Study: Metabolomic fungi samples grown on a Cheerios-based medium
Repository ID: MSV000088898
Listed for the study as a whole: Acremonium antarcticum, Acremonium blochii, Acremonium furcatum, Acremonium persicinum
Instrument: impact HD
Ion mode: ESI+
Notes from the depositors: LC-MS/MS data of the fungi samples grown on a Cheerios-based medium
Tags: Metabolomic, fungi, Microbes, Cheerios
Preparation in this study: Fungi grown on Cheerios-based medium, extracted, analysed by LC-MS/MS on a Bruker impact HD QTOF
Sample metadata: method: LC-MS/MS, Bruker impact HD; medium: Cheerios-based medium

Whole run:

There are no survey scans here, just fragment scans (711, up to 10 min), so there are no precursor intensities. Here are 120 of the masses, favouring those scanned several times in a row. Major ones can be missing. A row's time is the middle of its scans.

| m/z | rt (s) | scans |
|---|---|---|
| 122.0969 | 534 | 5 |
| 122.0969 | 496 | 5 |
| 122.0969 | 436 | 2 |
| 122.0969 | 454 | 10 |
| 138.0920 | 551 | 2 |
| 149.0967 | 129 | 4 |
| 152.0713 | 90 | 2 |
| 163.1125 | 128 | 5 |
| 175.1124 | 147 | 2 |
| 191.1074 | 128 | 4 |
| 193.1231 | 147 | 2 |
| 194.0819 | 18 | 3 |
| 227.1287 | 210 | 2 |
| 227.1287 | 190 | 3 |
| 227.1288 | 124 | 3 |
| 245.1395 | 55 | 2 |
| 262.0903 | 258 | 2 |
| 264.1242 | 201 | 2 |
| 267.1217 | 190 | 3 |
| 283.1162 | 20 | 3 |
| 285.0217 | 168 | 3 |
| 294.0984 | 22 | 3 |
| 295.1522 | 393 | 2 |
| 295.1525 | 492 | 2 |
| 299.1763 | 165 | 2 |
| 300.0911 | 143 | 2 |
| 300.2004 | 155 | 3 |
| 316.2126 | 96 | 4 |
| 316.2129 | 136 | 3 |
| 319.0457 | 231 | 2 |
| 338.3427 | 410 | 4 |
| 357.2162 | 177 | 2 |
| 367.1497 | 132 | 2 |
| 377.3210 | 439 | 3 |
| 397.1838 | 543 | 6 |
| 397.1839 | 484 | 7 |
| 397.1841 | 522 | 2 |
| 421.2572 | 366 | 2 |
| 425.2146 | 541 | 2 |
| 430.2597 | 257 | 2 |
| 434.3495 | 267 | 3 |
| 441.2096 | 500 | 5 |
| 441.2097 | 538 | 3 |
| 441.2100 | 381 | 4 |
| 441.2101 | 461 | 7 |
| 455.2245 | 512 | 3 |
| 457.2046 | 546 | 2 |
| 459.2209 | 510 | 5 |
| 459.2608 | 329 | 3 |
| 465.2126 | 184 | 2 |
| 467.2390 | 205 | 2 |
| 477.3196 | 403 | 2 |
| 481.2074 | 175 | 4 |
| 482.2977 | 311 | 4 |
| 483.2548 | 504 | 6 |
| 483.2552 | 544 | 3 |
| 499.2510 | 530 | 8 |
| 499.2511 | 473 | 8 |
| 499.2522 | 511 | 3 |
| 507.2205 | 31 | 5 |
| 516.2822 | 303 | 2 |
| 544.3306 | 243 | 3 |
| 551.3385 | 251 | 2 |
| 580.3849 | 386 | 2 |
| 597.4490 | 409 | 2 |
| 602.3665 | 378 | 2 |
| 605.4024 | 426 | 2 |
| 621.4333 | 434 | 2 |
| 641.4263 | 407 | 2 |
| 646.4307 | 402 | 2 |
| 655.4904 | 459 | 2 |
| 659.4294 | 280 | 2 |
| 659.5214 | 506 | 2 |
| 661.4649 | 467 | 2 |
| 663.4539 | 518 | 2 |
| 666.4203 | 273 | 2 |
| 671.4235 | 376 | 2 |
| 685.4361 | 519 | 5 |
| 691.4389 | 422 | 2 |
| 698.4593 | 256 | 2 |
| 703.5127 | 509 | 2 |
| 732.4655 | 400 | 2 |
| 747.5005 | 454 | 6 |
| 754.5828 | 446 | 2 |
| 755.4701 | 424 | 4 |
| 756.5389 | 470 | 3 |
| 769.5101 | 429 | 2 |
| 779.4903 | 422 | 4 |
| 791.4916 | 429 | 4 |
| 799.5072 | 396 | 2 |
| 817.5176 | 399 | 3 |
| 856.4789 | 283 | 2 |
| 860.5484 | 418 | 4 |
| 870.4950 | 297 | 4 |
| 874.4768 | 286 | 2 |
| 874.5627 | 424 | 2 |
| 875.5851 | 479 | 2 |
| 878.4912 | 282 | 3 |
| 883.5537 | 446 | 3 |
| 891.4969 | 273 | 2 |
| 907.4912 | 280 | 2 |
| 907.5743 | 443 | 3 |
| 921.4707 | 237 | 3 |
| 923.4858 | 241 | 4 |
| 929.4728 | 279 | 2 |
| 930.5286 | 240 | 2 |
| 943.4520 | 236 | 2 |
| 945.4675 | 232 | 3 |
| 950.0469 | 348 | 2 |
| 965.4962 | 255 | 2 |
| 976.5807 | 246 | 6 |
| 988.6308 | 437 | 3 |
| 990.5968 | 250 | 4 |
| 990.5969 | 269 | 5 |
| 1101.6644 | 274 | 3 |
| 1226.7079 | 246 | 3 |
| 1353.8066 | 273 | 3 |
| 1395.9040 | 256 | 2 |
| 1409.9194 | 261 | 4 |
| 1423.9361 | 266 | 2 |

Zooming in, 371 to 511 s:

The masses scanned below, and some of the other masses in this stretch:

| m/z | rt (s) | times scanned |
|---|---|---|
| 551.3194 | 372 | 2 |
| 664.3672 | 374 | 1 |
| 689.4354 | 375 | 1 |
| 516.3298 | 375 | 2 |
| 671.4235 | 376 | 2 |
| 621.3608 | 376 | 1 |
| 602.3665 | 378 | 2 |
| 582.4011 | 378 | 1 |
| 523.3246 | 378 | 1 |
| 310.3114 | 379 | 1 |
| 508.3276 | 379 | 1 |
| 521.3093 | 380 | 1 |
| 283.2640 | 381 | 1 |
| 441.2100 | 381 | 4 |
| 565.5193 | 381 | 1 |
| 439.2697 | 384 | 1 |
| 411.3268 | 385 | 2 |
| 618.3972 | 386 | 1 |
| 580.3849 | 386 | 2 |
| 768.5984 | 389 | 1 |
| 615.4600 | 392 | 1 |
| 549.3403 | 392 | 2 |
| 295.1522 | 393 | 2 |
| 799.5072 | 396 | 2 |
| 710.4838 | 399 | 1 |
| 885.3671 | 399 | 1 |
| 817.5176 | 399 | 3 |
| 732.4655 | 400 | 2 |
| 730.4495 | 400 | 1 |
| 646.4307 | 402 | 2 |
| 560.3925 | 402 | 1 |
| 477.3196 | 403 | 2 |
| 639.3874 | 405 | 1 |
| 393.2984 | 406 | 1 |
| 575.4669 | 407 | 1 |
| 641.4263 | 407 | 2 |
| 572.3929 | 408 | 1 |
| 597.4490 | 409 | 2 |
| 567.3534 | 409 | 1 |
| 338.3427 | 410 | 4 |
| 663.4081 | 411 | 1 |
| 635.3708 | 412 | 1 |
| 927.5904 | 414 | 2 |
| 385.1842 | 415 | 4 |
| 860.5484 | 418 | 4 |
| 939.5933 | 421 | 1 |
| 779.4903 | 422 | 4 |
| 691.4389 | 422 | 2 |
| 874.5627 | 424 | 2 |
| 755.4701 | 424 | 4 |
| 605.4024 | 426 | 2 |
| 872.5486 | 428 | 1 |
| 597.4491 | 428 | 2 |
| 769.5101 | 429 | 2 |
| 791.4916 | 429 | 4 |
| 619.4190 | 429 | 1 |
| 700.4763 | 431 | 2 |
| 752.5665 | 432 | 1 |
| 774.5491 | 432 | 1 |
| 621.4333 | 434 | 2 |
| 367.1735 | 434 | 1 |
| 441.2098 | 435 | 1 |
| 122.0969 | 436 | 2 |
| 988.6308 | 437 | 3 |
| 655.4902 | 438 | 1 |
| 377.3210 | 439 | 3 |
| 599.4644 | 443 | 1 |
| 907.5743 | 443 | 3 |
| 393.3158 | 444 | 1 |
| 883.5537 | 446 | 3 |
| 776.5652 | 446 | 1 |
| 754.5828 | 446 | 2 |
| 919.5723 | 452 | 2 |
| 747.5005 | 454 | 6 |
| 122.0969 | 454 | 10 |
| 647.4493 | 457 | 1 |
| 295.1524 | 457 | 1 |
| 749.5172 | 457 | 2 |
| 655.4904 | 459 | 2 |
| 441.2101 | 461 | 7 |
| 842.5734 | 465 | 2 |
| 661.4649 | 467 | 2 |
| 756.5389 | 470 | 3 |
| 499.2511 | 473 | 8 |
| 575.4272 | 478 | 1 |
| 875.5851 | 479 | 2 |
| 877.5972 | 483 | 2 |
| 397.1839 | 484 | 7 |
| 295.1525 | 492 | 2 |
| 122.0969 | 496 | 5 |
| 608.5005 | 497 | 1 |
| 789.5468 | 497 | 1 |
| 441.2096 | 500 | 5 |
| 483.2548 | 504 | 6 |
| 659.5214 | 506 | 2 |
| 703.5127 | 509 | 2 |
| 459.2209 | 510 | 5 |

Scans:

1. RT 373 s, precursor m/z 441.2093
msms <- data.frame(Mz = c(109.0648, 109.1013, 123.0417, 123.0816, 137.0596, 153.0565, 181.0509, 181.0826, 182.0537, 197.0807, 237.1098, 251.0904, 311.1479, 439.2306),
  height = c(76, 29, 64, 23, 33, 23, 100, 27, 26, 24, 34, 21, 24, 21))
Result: Likely formula C20H34O9 ([M+Na]+, ion C20H34NaO9+). A better scan would help confirm this. Confidence 0.76.
Peak assignments:
  109.0648 = C7H9O+
  109.1013 = C8H13+
  123.0816 = C8H11O+
  137.0596 = C8H9O2+
  181.0509 = C9H9O4+
  237.1098 = C11H18NaO4+
  251.0904 = C11H16NaO5+ (loss of C9H18O4)
  311.1479 = C14H24NaO6+ (loss of C6H10O3)

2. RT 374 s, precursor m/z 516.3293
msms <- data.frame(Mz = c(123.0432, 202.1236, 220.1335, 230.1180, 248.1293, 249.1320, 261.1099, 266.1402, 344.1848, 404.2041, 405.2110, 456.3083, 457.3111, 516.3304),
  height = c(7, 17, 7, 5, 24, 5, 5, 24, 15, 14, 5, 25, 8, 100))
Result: Likely formula C28H47NO6 ([M+Na]+, ion C28H47NNaO6+). Confidence 0.91.
Peak assignments:
  202.1236 = C13H16NO+
  220.1335 = C13H18NO2+
  230.1180 = C14H16NO2+
  248.1293 = C14H18NO3+
  261.1099 = C13H18NaO4+
  266.1402 = C14H20NO4+
  344.1848 = C18H27NNaO4+ (loss of C10H20O2)
  516.3304 = precursor

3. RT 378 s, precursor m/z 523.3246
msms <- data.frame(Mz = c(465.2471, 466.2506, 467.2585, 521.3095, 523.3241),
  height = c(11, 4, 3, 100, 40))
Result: Ranked ion formulas (unconfirmed): C24H47N2O10+, score 0.28.

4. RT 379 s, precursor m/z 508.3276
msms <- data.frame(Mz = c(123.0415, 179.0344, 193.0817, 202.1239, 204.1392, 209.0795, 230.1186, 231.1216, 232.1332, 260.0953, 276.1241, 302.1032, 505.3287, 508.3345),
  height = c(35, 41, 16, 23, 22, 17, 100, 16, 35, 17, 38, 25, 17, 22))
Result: Best ion formula, uncertain: C28H46NO7+. A better scan would help confirm this. Confidence 0.78.
Peak assignments:
  179.0344 = C9H7O4+
  202.1239 = C13H16NO+
  204.1392 = C13H18NO+
  230.1186 = C14H16NO2+
  232.1332 = C14H18NO2+
  276.1241 = C15H18NO4+
  508.3345 = precursor

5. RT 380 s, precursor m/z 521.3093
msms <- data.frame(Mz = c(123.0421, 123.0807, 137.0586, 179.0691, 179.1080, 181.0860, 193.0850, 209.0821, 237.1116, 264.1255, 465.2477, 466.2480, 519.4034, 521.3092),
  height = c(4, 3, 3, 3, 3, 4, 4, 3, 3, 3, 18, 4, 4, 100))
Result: Likely formula C27H46O8 ([M+Na]+, ion C27H46NaO8+). A better scan would help confirm this. Confidence 0.77.
Peak assignments:
  123.0807 = C8H11O+
  137.0586 = C6H10NaO2+
  179.0691 = C8H12NaO3+
  179.1080 = C11H15O2+
  181.0860 = C10H13O3+
  193.0850 = C9H14NaO3+
  209.0821 = C11H13O4+
  237.1116 = C11H18NaO4+
  465.2477 = C23H38NaO8+ (loss of C4H8)
  521.3092 = precursor

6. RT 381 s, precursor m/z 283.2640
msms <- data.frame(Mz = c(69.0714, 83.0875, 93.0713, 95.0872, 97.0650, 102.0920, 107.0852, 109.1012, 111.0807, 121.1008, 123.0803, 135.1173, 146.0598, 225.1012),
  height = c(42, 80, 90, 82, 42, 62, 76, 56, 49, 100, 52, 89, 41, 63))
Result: Tentatively the lipid FA 18:1 (C18H34O2, [M+H]+).

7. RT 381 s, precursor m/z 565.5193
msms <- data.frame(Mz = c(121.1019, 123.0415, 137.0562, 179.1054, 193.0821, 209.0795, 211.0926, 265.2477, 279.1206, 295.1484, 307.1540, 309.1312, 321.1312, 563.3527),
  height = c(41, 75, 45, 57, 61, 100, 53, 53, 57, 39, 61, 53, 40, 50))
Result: Elutes with scan 6, and the two masses fit one molecule, C18H34O2, as [M+H]+ there and [2M+H]+ here. The ion is then C36H69O4+.

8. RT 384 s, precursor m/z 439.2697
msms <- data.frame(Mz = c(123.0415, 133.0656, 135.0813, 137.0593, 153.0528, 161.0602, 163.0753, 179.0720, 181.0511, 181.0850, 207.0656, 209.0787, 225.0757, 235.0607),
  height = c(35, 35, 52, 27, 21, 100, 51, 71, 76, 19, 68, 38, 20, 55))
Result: Likely formula C24H38O7 ([M+H]+, ion C24H39O7+). Confidence 0.76.
Peak assignments:
  133.0656 = C9H9O+
  135.0813 = C9H11O+
  161.0602 = C10H9O2+
  163.0753 = C10H11O2+
  179.0720 = C10H11O3+
  181.0511 = C9H9O4+
  207.0656 = C11H11O4+
  235.0607 = C12H11O5+

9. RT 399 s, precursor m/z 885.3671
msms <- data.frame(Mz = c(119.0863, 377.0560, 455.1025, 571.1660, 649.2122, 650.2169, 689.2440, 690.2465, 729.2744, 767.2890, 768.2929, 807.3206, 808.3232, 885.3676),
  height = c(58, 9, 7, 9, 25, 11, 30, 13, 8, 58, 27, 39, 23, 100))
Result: [M+H]+ of C53H58O8P2; best candidate, uncertain: CC(C)(c1ccccc1)c1ccc(OP2(=O)OCC3(CO2)COP(=O)(Oc2ccc(C(C)(C)c4ccccc4)cc2C(C)(C)c2ccccc2)OC3)c(C(C)(C)c2ccccc2)c1. Confidence 0.55.
Ranked candidates for C53H58O8P2 [M+H]+:
  CC(C)(c1ccccc1)c1ccc(OP2(=O)OCC3(CO2)COP(=O)(Oc2ccc(C(C)(C)c4ccccc4)cc2C(C)(C)c2ccccc2)OC3)c(C(C)(C)c2ccccc2)c1: 55%
  not listed: 45%
Peak assignments:
  119.0863 = C9H11+
  377.0560 = C14H19O8P2+
  571.1660 = C29H33O8P2+
  649.2122 = C35H39O8P2+
  689.2440 = C38H43O8P2+ (loss of C15H16)
  729.2744 = C41H47O8P2+ (loss of C12H12)
  767.2890 = C51H45O3P2+
  885.3676 = precursor

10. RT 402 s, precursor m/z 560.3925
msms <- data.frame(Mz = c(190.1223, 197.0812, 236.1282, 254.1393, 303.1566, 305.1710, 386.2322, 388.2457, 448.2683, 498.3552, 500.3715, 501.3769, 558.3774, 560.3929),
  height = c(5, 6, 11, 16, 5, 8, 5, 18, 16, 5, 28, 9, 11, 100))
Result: Likely formula C31H55NO6 ([M+Na]+, ion C31H55NNaO6+). Confidence 0.83.
Peak assignments:
  197.0812 = C10H13O4+
  236.1282 = C13H18NO3+
  254.1393 = C13H20NO4+
  386.2322 = C21H33NNaO4+ (loss of C10H22O2)
  448.2683 = C23H39NNaO6+ (loss of C8H16)
  500.3715 = C29H51NNaO4+ (loss of C2H4O2)
  560.3929 = precursor

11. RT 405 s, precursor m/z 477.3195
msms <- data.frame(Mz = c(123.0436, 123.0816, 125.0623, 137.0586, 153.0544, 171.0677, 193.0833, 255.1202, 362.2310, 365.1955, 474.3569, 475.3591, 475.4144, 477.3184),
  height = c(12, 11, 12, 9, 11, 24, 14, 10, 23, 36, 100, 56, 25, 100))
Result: Best ion formula, uncertain: C26H46NaO6+. A better scan would help confirm this. Much of the strong signal is not assigned to this ion.

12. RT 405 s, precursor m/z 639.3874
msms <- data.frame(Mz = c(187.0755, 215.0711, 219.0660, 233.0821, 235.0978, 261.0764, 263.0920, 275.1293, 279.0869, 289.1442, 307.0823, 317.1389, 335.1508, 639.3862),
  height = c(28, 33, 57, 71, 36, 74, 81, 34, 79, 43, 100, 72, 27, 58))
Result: Best ion formula, uncertain: C36H56NaO8+. Confidence 0.82.
Peak assignments:
  187.0755 = C12H11O2+
  215.0711 = C13H11O3+
  219.0660 = C12H11O4+
  233.0821 = C13H13O4+
  235.0978 = C13H15O4+
  261.0764 = C14H13O5+
  263.0920 = C14H15O5+
  275.1293 = C16H19O4+
  279.0869 = C14H15O6+
  289.1442 = C17H21O4+
  307.0823 = C15H15O7+
  335.1508 = C18H23O6+
  639.3862 = precursor

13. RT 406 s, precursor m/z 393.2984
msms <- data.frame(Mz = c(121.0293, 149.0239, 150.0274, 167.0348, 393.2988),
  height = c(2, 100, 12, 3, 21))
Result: Likely formula C22H42O4 ([M+Na]+, ion C22H42NaO4+).

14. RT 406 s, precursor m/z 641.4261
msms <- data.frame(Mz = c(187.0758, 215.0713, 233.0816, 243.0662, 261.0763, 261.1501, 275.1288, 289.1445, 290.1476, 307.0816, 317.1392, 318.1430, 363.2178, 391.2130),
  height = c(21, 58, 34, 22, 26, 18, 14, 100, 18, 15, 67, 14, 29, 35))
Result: Best ion formula, uncertain: C35H61O10+. This ion alone may not settle the call. Confidence 0.56.
Peak assignments:
  187.0758 = C12H11O2+
  215.0713 = C13H11O3+
  233.0816 = C13H13O4+
  243.0662 = C14H11O4+
  261.0763 = C14H13O5+
  261.1501 = C16H21O3+
  275.1288 = C16H19O4+
  289.1445 = C17H21O4+
  307.0816 = C15H15O7+
  317.1392 = C18H21O5+
  363.2178 = C21H31O5+

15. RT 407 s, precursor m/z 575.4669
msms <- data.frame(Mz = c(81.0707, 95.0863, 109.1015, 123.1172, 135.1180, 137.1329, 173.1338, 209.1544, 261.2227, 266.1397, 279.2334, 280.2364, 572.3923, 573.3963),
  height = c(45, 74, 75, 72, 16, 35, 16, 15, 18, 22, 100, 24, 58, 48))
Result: Best ion formula, uncertain: C36H63O5+. Confidence 0.52.
Peak assignments:
  81.0707 = C6H9+
  95.0863 = C7H11+
  109.1015 = C8H13+
  123.1172 = C9H15+
  135.1180 = C10H15+
  137.1329 = C10H17+
  173.1338 = C13H17+
  209.1544 = C13H21O2+
  261.2227 = C18H29O+
  279.2334 = C18H31O2+

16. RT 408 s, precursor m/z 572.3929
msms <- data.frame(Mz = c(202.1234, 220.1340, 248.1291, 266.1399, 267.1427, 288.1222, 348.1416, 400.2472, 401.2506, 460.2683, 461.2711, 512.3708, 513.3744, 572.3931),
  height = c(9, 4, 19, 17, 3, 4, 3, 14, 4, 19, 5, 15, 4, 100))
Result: Losses from the precursor: C2H4O2 to 512.3708.

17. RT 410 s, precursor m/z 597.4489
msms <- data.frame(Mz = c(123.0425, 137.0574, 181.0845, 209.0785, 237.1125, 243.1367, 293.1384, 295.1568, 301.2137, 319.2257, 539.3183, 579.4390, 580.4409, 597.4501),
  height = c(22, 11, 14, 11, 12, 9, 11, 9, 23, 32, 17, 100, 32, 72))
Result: Losses from the precursor: H2O to 579.4390.

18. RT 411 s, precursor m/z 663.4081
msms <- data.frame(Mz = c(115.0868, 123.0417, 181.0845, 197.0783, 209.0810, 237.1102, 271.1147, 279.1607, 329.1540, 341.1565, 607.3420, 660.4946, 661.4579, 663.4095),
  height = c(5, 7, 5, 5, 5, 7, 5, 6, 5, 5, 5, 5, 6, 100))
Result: Best ion formula, uncertain: C35H60NaO10+. A better scan would help confirm this. Confidence 0.73.
Peak assignments:
  181.0845 = C8H14NaO3+
  209.0810 = C11H13O4+
  237.1102 = C11H18NaO4+
  279.1607 = C16H23O4+
  341.1565 = C24H21O2+
  663.4095 = precursor

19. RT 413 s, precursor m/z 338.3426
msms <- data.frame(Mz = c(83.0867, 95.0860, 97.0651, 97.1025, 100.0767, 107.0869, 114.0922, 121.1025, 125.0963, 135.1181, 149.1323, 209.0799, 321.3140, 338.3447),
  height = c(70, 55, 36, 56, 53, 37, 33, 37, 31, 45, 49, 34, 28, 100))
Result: Likely formula C22H43NO ([M+H]+, ion C22H44NO+). Confidence 0.95.
Peak assignments:
  83.0867 = C6H11+
  95.0860 = C7H11+
  97.0651 = C6H9O+
  97.1025 = C7H13+
  100.0767 = C5H10NO+
  107.0869 = C8H11+
  114.0922 = C6H12NO+
  121.1025 = C9H13+
  125.0963 = C8H13O+
  135.1181 = C10H15+
  149.1323 = C11H17+
  338.3447 = precursor

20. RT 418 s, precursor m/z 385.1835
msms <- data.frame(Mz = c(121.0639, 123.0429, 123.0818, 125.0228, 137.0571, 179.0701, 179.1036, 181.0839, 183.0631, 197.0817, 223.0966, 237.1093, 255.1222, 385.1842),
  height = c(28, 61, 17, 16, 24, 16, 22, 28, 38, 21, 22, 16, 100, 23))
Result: Best ion formula, uncertain: C17H30NaO8+. Confidence 0.60.
Peak assignments:
  121.0639 = C6H10NaO+
  123.0818 = C8H11O+
  137.0571 = C6H10NaO2+
  181.0839 = C8H14NaO3+
  183.0631 = C7H12NaO4+
  197.0817 = C10H13O4+
  255.1222 = C11H20NaO5+ (loss of C6H10O3)
  385.1842 = precursor

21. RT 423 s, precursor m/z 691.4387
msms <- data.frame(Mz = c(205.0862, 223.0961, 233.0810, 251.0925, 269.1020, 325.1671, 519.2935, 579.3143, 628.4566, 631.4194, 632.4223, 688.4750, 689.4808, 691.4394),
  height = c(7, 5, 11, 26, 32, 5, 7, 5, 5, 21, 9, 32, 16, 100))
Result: Likely formula C37H64O10 ([M+Na]+, ion C37H64NaO10+). Confidence 0.76.
Peak assignments:
  205.0862 = C12H13O3+
  223.0961 = C10H16NaO4+
  233.0810 = C13H13O4+
  251.0925 = C13H15O5+
  325.1671 = C17H25O6+
  519.2935 = C27H44NaO8+ (loss of C10H20O2)
  579.3143 = C29H48NaO10+ (loss of C8H16)
  631.4194 = C35H60NaO8+ (loss of C2H4O2)
  691.4394 = precursor

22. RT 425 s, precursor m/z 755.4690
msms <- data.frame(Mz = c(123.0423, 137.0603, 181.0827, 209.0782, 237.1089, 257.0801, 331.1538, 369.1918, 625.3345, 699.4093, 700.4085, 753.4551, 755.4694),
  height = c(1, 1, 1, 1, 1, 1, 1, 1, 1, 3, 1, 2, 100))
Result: Losses from the precursor: C4H8 to 699.4093. Ranked ion formulas (unconfirmed): C37H68N2NaO12+, score 0.27.

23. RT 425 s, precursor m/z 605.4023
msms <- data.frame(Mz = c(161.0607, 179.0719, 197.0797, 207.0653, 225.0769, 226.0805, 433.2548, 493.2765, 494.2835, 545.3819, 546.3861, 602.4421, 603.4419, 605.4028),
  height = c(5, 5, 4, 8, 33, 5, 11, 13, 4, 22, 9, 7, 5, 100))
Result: Best ion formula, uncertain: C33H58NaO8+. Confidence 0.67.
Peak assignments:
  161.0607 = C10H9O2+
  179.0719 = C10H11O3+
  197.0797 = C8H14NaO4+
  207.0653 = C11H11O4+
  225.0769 = C11H13O5+
  545.3819 = C31H54NaO6+ (loss of C2H4O2)
  605.4028 = precursor

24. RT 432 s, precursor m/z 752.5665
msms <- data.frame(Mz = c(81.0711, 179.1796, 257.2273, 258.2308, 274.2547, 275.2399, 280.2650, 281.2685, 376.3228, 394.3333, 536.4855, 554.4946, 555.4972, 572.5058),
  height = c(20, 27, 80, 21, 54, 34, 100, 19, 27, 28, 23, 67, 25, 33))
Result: Losses from the precursor: C6H12O6 to 572.5058.

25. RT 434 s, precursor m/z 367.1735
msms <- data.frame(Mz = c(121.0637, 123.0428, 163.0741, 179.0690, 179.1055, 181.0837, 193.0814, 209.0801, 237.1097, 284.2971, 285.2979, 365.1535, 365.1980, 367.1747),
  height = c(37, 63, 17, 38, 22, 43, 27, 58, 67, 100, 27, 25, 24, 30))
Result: Best ion formula, uncertain: C17H28NaO7+. The call may need more than this one scan.

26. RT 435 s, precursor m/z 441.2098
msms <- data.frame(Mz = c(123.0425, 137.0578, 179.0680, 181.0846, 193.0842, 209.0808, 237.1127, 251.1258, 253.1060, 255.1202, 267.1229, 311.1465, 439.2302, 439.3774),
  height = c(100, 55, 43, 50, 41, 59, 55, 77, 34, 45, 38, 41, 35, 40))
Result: Likely formula C20H34O9 ([M+Na]+, ion C20H34NaO9+). A better scan would help confirm this. Confidence 0.76.
Peak assignments:
  137.0578 = C6H10NaO2+
  179.0680 = C8H12NaO3+
  181.0846 = C8H14NaO3+
  193.0842 = C9H14NaO3+
  237.1127 = C13H17O4+
  251.1258 = C12H20NaO4+ (loss of C8H14O5)
  253.1060 = C11H18NaO5+ (loss of C9H16O4)
  311.1465 = C14H24NaO6+ (loss of C6H10O3)

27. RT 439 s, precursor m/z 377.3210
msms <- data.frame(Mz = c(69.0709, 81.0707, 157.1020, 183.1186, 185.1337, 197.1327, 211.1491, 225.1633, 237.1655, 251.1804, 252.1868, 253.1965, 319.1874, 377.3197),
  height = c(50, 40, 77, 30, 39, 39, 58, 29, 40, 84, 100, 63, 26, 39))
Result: Best ion formula, uncertain: C28H41+. Confidence 0.73.
Ranked candidates:
  CC(C)C(C)C=CC(C)C1CC=C2C3=C(CCC21C)C1(C)CCC(O)CC1=CC3 as [M+H-H2O]+: 8%
  CC(C)C(C)C=CC(C)C1CCC2C3=CC=C4C=CCCC4(C)C3=CCC21C as [M+H]+: 7%
  not listed: 85%
Peak assignments:
  69.0709 = C5H9+
  81.0707 = C6H9+
  157.1020 = C12H13+
  183.1186 = C14H15+ (loss of C14H26)
  185.1337 = C14H17+ (loss of C14H24)
  197.1327 = C15H17+ (loss of C13H24)
  211.1491 = C16H19+ (loss of C12H22)
  237.1655 = C18H21+ (loss of C10H20)
  251.1804 = C19H23+ (loss of C9H18)
  253.1965 = C19H25+ (loss of C9H16)
  377.3197 = precursor

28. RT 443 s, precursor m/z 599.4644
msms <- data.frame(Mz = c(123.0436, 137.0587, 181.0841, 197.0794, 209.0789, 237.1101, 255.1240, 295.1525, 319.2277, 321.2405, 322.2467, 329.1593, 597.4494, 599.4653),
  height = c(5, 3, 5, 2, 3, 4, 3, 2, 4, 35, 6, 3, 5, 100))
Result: Best ion formula, uncertain: C36H64NaO5+. A better scan would help confirm this. Confidence 0.58.
Peak assignments:
  137.0587 = C6H10NaO2+
  181.0841 = C8H14NaO3+
  197.0794 = C8H14NaO4+
  209.0789 = C9H14NaO4+
  237.1101 = C11H18NaO4+
  255.1240 = C13H19O5+
  295.1525 = C14H24NaO5+
  319.2277 = C20H31O3+
  321.2405 = C18H34NaO3+
  599.4653 = precursor

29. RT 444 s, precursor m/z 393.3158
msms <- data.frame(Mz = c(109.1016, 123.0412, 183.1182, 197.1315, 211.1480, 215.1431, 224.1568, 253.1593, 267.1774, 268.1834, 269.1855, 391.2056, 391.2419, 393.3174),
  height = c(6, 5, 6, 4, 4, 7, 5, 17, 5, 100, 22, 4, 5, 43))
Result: Best ion formula, uncertain: C28H41O+. A better scan would help confirm this. Confidence 0.73.
Peak assignments:
  109.1016 = C8H13+
  183.1182 = C14H15+
  253.1593 = C18H21O+ (loss of C10H20)
  268.1834 = C19H24O+•
  393.3174 = precursor

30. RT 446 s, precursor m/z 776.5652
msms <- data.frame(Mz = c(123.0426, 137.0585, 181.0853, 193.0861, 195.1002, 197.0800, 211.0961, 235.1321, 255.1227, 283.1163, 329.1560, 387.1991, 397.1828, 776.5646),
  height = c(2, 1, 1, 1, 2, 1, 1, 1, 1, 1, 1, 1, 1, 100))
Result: Likely the lipid HexCer 37:3;O3 (C43H79NO9, [M+Na]+). This ion alone may not settle the call. Confidence 0.85.
Peak assignments:
  137.0585 = C6H10NaO2+
  181.0853 = C8H14NaO3+
  193.0861 = C11H13O3+
  195.1002 = C9H16NaO3+
  197.0800 = C8H14NaO4+
  211.0961 = C9H16NaO4+
  235.1321 = C12H20NaO3+
  283.1163 = C12H20NaO6+
  329.1560 = C23H21O2+
  776.5646 = precursor

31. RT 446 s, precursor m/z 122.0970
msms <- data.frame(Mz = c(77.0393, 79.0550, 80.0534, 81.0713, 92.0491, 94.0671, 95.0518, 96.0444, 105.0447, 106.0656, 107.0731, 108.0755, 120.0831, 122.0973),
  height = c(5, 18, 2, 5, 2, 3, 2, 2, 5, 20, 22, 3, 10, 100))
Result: Likely formula C8H11N ([M+H]+, ion C8H12N+). Confidence 0.89.
Ranked candidates for C8H11N [M+H]+:
  2,4,6-Trimethylpyridine, Cc1cc(C)nc(C)c1: 21%
  3,5-Xylidine, Cc1cc(C)cc(N)c1: 4%
  2,3-Xylidine, Cc1cccc(N)c1C: 3%
  2,4-Dimethylaniline, Cc1ccc(N)c(C)c1: 3%
  not listed: 69%
Peak assignments:
  77.0393 = C6H5+ (loss of C2H7N)
  79.0550 = C6H7+ (loss of C2H5N)
  81.0713 = C6H9+ (loss of C2H3N)
  92.0491 = C6H6N+ (loss of C2H6)
  106.0656 = C7H8N+ (loss of CH4)
  107.0731 = C7H9N+•
  122.0973 = precursor

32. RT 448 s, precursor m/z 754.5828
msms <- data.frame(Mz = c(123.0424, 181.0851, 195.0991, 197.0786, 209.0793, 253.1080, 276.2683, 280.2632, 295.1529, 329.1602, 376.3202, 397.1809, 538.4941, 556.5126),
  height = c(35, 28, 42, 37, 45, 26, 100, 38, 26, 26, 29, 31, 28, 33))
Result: Comes out with scan 30, and the two masses fit one molecule, C43H79NO9, as [M+Na]+ there and [M+H]+ here. So this ion is probably C43H80NO9+.

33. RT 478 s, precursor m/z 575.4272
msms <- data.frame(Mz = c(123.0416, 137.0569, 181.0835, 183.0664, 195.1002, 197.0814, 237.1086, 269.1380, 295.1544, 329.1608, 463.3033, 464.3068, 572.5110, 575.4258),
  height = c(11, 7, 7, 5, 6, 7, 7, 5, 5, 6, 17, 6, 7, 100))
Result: No annotation.

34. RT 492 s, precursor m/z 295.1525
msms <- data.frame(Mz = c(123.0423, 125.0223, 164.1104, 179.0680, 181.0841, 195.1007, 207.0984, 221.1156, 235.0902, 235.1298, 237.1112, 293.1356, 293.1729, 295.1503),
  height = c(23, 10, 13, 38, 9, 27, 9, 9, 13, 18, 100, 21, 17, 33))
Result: Best ion formula, uncertain: C14H24NaO5+. Confidence 0.80.
Ranked candidates for C14H24O5 [M+Na]+:
  1,2-bis[(4S)-2,2-dimethyl-1,3-dioxolan-4-yl]but-3-en-2-ol, C=CC(O)(CC1COC(C)(C)O1)C1COC(C)(C)O1: 16%
  not listed: 84%
Peak assignments:
  125.0223 = C4H6NaO3+ (loss of C10H18O2)
  179.0680 = C8H12NaO3+ (loss of C6H12O2)
  181.0841 = C8H14NaO3+ (loss of C6H10O2)
  195.1007 = C9H16NaO3+ (loss of C5H8O2)
  221.1156 = C11H18NaO3+ (loss of C3H6O2)
  237.1112 = C11H18NaO4+ (loss of C3H6O)
  295.1503 = precursor

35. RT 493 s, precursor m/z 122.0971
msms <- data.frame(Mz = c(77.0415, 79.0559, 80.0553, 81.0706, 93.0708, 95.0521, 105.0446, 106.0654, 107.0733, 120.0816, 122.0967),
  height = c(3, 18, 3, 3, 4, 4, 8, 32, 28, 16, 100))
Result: Likely formula C8H11N ([M+H]+, ion C8H12N+). Confidence 0.89.
Ranked candidates for C8H11N [M+H]+:
  2,4,6-Trimethylpyridine, Cc1cc(C)nc(C)c1: 21%
  3,5-Xylidine, Cc1cc(C)cc(N)c1: 4%
  2,3-Xylidine, Cc1cccc(N)c1C: 3%
  2,4-Dimethylaniline, Cc1ccc(N)c(C)c1: 3%
  not listed: 69%
Peak assignments:
  81.0706 = C6H9+ (loss of C2H3N)
  93.0708 = C7H9+ (loss of CH3N)
  106.0654 = C7H8N+ (loss of CH4)
  107.0733 = C7H9N+•
  122.0967 = precursor

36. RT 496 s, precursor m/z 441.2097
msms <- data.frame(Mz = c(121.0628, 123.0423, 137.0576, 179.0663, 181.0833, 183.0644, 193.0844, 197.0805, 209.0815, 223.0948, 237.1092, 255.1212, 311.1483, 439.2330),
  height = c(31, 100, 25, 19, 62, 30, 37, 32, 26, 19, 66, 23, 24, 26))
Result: Likely formula C20H34O9 ([M+Na]+, ion C20H34NaO9+). A better scan would help confirm this. Confidence 0.72.
Peak assignments:
  121.0628 = C6H10NaO+
  137.0576 = C6H10NaO2+
  183.0644 = C7H12NaO4+
  193.0844 = C9H14NaO3+
  209.0815 = C11H13O4+
  223.0948 = C10H16NaO4+
  255.1212 = C11H20NaO5+ (loss of C9H14O4)
  311.1483 = C14H24NaO6+ (loss of C6H10O3)

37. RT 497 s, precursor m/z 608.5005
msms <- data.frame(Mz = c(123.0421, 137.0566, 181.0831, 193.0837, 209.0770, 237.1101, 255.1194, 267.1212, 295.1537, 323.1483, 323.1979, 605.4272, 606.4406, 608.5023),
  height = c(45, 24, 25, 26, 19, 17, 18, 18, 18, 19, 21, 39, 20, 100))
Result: Best ion formula, uncertain: C38H67NNaO3+. This ion alone may not settle the call.

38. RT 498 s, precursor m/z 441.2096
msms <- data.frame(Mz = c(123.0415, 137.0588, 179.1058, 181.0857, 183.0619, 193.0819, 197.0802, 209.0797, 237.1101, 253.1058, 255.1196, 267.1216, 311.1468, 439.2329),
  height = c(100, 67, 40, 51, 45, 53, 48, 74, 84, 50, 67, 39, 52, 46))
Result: Likely formula C20H34O9 ([M+Na]+, ion C20H34NaO9+). A better scan would help confirm this. Confidence 0.72.
Peak assignments:
  137.0588 = C6H10NaO2+
  179.1058 = C9H16NaO2+
  197.0802 = C8H14NaO4+
  209.0797 = C9H14NaO4+
  237.1101 = C11H18NaO4+
  253.1058 = C11H18NaO5+ (loss of C9H16O4)
  267.1216 = C12H20NaO5+ (loss of C8H14O4)
  311.1468 = C14H24NaO6+ (loss of C6H10O3)

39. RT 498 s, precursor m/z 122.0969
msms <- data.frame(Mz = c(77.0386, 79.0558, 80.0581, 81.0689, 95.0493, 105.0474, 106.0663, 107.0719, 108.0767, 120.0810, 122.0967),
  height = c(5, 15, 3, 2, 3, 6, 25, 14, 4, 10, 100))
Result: Ion formula C8H12N+; adduct and structure open. A better scan would help confirm this.

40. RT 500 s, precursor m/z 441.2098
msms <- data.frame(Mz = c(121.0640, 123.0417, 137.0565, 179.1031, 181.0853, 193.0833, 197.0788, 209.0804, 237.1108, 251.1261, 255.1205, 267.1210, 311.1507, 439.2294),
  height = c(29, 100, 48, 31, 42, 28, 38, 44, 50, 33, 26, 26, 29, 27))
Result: Best ion formula, uncertain: C20H34NaO9+. A better scan would help confirm this. Confidence 0.80.
Peak assignments:
  181.0853 = C8H14NaO3+
  197.0788 = C8H14NaO4+
  209.0804 = C9H14NaO4+
  237.1108 = C11H18NaO4+
  251.1261 = C12H20NaO4+ (loss of C8H14O5)
  255.1205 = C11H20NaO5+ (loss of C9H14O4)
  267.1210 = C12H20NaO5+ (loss of C8H14O4)
  311.1507 = C16H23O6+

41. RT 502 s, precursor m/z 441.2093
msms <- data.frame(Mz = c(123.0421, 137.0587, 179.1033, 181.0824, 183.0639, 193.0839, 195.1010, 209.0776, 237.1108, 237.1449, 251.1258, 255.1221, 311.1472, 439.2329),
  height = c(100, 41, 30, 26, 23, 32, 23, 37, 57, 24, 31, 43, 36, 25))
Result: Best ion formula, uncertain: C20H34NaO9+. A better scan would help confirm this. Confidence 0.79.
Peak assignments:
  137.0587 = C6H10NaO2+
  183.0639 = C7H12NaO4+
  193.0839 = C9H14NaO3+
  195.1010 = C9H16NaO3+
  237.1108 = C11H18NaO4+
  251.1258 = C12H20NaO4+ (loss of C8H14O5)
  255.1221 = C11H20NaO5+ (loss of C9H14O4)
  311.1472 = C14H24NaO6+ (loss of C6H10O3)

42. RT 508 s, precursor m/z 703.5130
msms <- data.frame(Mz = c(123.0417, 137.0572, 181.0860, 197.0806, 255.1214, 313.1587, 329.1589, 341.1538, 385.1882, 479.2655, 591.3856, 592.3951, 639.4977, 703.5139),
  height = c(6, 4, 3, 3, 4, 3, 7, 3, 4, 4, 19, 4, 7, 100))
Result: Losses from the precursor: CH2O2 + H2O to 639.4977.

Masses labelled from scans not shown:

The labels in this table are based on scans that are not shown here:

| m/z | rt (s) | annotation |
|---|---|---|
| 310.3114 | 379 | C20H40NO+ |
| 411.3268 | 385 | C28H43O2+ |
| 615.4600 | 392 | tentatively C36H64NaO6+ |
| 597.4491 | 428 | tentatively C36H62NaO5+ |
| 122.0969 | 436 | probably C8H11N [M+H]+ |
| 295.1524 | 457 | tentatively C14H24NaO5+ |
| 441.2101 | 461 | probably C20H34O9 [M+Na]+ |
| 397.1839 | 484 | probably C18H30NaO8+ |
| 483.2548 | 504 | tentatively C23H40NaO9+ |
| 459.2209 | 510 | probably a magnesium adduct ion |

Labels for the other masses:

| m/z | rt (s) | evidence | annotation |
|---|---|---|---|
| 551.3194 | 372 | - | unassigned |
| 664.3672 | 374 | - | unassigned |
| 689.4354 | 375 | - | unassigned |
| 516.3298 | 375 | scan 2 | probably C28H47NO6 [M+Na]+ |
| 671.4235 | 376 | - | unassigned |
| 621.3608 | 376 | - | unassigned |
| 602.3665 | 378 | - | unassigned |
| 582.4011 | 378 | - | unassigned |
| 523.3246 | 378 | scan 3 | unassigned |
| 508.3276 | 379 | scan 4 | tentatively C28H46NO7+ |
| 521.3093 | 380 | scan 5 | probably C27H46O8 [M+Na]+ |
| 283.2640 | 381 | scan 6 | tentatively FA 18:1, C18H34O2 [M+H]+ |
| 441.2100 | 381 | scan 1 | probably C20H34O9 [M+Na]+ |
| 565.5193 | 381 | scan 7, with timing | probably [2M+H]+ of the molecule that gives 283.2640 (tentatively FA 18:1) |
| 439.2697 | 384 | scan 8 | probably C24H38O7 [M+H]+ |
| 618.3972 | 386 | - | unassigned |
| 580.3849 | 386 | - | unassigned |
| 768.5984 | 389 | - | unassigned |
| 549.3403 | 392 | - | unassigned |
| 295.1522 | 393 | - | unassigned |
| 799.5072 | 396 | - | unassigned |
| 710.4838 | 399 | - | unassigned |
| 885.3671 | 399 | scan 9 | tentatively CC(C)(c1ccccc1)c1ccc(OP2(=O)OCC3(CO2)COP(=O)(Oc2ccc(C(C)(C)c4ccccc4)cc2C(C)(C)c2ccccc2)OC3)c(C(C)(C)c2ccccc2)c1, C53H58O8P2 [M+H]+, usually a lab contaminant |
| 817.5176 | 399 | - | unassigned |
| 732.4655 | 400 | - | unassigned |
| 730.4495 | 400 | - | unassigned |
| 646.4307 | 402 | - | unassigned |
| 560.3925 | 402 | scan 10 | probably C31H55NO6 [M+Na]+ |
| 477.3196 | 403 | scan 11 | tentatively C26H46NaO6+ (the spectrum may be mixed) |
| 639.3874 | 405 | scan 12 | tentatively C36H56NaO8+ |
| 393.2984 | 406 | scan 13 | probably C22H42O4 [M+Na]+ |
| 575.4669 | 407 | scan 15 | tentatively C36H63O5+ |
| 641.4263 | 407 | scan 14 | tentatively C35H61O10+ |
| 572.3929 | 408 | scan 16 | unassigned |
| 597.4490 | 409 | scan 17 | unassigned |
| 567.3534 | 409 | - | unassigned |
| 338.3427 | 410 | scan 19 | probably C22H43NO [M+H]+ |
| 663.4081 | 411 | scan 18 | tentatively C35H60NaO10+ |
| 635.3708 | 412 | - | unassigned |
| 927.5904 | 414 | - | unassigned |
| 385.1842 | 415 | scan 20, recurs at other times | tentatively C17H30NaO8+ (perhaps background, or a peak's tail) |
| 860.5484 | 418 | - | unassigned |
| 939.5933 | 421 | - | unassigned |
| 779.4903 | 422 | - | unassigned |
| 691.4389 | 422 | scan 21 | probably C37H64O10 [M+Na]+ |
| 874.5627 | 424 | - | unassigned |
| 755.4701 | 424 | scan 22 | unassigned |
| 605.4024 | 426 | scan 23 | tentatively C33H58NaO8+ |
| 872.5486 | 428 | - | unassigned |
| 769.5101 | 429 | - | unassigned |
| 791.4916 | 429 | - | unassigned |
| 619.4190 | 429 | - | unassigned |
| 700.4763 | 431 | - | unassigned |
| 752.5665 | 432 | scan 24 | unassigned |
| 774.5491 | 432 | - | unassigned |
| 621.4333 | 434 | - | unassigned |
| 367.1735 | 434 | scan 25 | tentatively C17H28NaO7+ |
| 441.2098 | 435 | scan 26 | probably C20H34O9 [M+Na]+ |
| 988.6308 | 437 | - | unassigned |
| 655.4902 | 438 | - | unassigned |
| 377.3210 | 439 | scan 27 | tentatively C28H41+ |
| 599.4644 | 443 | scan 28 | tentatively C36H64NaO5+ |
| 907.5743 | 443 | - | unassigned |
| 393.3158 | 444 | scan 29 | tentatively C28H41O+ |
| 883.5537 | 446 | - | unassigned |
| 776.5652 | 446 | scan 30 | likely HexCer 37:3;O3, C43H79NO9 [M+Na]+ |
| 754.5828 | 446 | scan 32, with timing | probably [M+H]+ of the molecule that gives 776.5652 (likely HexCer 37:3;O3) |
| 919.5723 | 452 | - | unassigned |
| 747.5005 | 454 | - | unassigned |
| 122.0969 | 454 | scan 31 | probably C8H11N [M+H]+ |
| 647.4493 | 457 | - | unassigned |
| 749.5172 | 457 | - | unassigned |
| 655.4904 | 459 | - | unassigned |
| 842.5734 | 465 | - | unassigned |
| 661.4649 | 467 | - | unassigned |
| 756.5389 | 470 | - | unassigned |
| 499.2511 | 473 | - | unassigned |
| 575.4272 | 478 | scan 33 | unassigned |
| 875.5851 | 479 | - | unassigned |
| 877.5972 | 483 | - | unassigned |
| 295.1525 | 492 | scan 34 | tentatively C14H24NaO5+ |
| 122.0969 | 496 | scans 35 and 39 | probably C8H11N [M+H]+ |
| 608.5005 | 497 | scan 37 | tentatively C38H67NNaO3+ |
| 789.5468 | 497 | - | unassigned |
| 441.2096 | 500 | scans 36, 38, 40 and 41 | probably C20H34O9 [M+Na]+ |
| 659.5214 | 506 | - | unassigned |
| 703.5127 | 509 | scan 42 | unassigned |

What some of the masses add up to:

- At 381 s, 2 masses probably come from one molecule, tentatively FA 18:1 (C18H34O2): 283.2640 [M+H]+ and 565.5193 [2M+H]+.
- At 446 s, 2 masses probably come from one molecule, likely HexCer 37:3;O3 (C43H79NO9): 776.5652 [M+Na]+ and 754.5828 [M+H]+.